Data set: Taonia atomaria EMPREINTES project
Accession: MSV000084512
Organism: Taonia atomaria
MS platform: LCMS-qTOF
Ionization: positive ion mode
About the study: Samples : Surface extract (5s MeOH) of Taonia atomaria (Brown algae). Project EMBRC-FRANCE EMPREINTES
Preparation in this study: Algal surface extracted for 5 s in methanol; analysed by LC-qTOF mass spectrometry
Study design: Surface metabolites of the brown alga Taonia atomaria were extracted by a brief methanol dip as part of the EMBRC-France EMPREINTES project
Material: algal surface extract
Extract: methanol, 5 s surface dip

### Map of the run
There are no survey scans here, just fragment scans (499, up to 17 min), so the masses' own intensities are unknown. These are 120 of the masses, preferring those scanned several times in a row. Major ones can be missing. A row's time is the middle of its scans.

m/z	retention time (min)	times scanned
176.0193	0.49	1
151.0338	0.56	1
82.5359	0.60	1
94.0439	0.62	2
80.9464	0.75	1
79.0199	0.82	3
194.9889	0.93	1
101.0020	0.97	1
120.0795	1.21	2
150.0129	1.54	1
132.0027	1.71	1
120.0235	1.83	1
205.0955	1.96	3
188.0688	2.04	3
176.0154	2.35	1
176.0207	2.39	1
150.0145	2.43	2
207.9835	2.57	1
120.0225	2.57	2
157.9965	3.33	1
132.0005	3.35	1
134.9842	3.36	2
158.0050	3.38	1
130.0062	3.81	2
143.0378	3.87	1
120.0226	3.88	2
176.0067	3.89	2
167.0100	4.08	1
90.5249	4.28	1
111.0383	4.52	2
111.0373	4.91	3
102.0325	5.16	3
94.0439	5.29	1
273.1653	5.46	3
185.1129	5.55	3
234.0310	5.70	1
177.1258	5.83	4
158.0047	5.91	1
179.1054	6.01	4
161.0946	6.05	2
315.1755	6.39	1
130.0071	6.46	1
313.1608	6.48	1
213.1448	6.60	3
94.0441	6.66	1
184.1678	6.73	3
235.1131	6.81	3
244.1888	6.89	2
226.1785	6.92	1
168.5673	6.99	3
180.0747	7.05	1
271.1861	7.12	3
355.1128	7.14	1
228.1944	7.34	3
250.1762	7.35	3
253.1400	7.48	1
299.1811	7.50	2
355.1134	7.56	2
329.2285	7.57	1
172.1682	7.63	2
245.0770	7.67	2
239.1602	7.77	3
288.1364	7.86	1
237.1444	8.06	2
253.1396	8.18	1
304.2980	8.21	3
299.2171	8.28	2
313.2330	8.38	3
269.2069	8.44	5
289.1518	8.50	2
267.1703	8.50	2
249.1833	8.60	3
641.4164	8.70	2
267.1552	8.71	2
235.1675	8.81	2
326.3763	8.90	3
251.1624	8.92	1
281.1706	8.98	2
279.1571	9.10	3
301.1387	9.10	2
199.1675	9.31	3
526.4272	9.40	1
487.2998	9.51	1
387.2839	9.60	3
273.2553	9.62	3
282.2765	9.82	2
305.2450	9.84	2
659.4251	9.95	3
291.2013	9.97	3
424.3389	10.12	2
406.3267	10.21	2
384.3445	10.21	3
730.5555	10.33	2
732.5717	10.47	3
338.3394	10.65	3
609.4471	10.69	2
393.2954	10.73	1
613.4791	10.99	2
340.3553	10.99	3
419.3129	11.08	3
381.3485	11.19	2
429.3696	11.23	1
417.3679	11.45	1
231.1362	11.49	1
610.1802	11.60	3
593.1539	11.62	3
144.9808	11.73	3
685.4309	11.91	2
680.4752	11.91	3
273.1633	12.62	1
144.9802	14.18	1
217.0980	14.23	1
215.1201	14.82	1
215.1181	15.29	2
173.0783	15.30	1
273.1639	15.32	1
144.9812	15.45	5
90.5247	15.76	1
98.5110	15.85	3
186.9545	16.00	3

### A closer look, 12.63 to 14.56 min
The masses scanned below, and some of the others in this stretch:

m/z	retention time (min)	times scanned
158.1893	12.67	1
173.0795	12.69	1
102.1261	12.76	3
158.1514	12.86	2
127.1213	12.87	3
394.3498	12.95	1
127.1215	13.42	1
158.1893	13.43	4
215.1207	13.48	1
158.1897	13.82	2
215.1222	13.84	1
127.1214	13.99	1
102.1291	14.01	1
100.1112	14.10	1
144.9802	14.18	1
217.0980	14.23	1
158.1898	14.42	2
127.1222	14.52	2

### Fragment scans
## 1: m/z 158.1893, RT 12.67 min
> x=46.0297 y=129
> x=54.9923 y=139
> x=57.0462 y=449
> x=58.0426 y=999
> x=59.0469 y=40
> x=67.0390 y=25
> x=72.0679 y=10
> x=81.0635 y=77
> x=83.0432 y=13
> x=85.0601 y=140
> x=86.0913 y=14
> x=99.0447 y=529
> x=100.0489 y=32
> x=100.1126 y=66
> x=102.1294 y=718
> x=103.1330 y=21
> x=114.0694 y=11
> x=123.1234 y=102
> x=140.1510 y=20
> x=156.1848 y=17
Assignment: Best ion formula, uncertain: C10H24N+. Some main peaks are unassigned, so the spectrum may be mixed.

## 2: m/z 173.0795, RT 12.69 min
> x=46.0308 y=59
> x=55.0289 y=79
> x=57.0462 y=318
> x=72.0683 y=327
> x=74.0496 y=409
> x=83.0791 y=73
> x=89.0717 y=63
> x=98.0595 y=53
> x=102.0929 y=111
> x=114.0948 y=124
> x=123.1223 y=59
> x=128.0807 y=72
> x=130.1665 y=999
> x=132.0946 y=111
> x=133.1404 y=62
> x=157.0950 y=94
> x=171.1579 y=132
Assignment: By mass alone: 55.0289 C2H3N2+.

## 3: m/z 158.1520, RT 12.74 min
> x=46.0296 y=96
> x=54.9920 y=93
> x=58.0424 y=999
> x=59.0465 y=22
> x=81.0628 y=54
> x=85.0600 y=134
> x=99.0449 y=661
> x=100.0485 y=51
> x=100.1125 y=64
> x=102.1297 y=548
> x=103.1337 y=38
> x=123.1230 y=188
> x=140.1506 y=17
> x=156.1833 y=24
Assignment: Best ion formula, uncertain: C9H20NO+. A better scan would help confirm this.

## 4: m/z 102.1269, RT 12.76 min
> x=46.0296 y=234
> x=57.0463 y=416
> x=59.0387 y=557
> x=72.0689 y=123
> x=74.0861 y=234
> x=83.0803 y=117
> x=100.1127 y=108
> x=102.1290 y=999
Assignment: Best ion formula, uncertain: C6H16N+. A better scan would help confirm this. Some main peaks are unassigned, so the spectrum may be mixed.

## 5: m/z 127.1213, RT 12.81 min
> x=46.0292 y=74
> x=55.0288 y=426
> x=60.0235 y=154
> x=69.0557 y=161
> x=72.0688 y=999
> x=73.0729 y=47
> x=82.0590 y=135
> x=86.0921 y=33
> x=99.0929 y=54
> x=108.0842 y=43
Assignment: C7H15N2+; most likely C7H14N2 as [M+H]+. No structure assigned.
Assigned peaks: 55.0288: C2H3N2+; 99.0929: C5H11N2+

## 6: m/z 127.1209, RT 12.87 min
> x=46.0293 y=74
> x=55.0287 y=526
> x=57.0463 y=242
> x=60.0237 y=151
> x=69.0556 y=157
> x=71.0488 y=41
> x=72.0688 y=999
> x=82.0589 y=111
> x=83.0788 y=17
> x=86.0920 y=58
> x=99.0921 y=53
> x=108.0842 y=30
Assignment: By mass alone: 55.0287 C2H3N2+.

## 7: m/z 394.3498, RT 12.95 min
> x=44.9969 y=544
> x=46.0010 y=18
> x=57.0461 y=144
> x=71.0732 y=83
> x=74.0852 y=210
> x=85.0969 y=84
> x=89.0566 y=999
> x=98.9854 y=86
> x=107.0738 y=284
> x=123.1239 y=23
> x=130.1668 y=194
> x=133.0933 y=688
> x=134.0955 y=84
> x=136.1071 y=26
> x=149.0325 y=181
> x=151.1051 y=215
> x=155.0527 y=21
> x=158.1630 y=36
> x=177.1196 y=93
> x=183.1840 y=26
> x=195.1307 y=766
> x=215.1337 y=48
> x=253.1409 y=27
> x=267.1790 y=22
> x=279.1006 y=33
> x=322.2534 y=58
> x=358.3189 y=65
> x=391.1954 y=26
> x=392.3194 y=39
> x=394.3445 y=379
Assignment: Best ion formula, uncertain: C21H48NO5+. The call may need more than this one scan. Some main peaks are unassigned, so the spectrum may be mixed.

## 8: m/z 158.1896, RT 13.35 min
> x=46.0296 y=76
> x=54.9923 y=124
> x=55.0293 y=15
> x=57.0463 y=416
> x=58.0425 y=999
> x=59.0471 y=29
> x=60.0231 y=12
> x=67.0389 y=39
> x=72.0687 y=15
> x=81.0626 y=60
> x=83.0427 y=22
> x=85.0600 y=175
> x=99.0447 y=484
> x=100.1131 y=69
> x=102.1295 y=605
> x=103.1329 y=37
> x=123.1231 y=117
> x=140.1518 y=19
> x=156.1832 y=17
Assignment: By mass alone: 100.1131 C6H14N+.

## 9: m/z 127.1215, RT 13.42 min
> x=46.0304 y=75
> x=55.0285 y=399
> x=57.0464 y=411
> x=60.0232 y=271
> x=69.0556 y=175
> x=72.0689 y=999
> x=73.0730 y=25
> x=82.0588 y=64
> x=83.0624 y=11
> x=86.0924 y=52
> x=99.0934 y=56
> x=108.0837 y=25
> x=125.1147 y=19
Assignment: C7H15N2+; most likely C7H14N2 as [M+H]+. No structure assigned.
Assigned peaks: 55.0285: C2H3N2+

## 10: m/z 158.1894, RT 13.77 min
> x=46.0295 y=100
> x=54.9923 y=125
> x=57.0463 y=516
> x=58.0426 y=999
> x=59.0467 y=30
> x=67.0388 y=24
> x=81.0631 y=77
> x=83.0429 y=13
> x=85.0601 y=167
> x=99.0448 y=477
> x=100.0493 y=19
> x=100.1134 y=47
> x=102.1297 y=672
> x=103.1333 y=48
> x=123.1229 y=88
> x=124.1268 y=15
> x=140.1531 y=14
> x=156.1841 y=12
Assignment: Best ion formula, uncertain: C10H24N+. A better scan would help confirm this. Some main peaks are unassigned, so the spectrum may be mixed.

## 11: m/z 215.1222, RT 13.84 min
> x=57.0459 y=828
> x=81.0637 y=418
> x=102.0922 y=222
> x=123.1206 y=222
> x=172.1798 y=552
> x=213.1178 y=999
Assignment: By mass alone: 102.0922 C5H12NO+, 57.0459 C2H5N2+.

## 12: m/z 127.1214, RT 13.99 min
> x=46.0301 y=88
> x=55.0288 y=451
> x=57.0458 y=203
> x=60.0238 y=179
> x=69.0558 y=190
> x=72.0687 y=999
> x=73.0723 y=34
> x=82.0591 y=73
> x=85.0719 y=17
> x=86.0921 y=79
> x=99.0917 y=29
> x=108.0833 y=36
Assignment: C7H15N2+; most likely C7H14N2 as [M+H]+. No structure assigned.
Assigned peaks: 55.0288: C2H3N2+; 57.0458: C2H5N2+

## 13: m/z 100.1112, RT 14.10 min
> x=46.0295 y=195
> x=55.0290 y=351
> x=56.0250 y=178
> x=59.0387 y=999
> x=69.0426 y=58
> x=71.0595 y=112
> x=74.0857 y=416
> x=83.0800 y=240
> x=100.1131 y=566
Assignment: Best ion formula, uncertain: C6H14N+. A better scan would help confirm this. Some main peaks are unassigned, so the spectrum may be mixed.

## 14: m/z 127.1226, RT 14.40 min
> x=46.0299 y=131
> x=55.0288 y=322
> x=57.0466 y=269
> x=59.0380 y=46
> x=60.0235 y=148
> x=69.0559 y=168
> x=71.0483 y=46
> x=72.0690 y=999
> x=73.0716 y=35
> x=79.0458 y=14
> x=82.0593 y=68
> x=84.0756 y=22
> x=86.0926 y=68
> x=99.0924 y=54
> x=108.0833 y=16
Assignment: C7H15N2+; most likely C7H14N2 as [M+H]+. No structure assigned.
Assigned peaks: 55.0288: C2H3N2+; 99.0924: C5H11N2+

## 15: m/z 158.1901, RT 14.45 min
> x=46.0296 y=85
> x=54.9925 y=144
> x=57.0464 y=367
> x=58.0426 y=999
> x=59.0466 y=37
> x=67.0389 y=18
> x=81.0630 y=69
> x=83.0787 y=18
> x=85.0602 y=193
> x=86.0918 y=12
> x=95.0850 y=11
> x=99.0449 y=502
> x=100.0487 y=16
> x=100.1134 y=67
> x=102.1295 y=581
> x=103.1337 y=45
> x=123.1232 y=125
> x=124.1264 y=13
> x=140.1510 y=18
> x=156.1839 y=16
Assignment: Losses from the precursor: C4H8 to 102.1295. By mass alone: 100.1134 C6H14N+.

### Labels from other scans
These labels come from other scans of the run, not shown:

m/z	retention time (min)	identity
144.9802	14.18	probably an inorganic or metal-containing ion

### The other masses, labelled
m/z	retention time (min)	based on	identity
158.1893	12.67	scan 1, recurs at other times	tentatively C10H24N+ (the spectrum may be mixed) (perhaps background, or a peak's tail)
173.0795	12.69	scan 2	unlabelled
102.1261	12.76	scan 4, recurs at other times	tentatively C6H16N+ (the spectrum may be mixed) (perhaps background, or a peak's tail)
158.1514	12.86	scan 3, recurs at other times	tentatively C9H20NO+ (perhaps background, or a peak's tail)
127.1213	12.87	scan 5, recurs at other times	probably C7H14N2 [M+H]+ (perhaps background, or a peak's tail)
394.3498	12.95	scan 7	tentatively C21H48NO5+ (the spectrum may be mixed)
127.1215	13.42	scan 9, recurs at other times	probably C7H14N2 [M+H]+ (perhaps background, or a peak's tail)
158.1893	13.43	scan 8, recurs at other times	unlabelled (perhaps background, or a peak's tail)
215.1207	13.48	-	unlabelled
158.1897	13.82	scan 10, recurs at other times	tentatively C10H24N+ (the spectrum may be mixed) (perhaps background, or a peak's tail)
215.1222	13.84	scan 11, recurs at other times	unlabelled (perhaps background, or a peak's tail)
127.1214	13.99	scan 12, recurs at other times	probably C7H14N2 [M+H]+ (perhaps background, or a peak's tail)
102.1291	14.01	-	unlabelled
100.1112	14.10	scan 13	tentatively C6H14N+ (the spectrum may be mixed)
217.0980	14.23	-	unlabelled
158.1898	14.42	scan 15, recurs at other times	unlabelled (perhaps background, or a peak's tail)
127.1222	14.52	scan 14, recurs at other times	probably C7H14N2 [M+H]+ (perhaps background, or a peak's tail)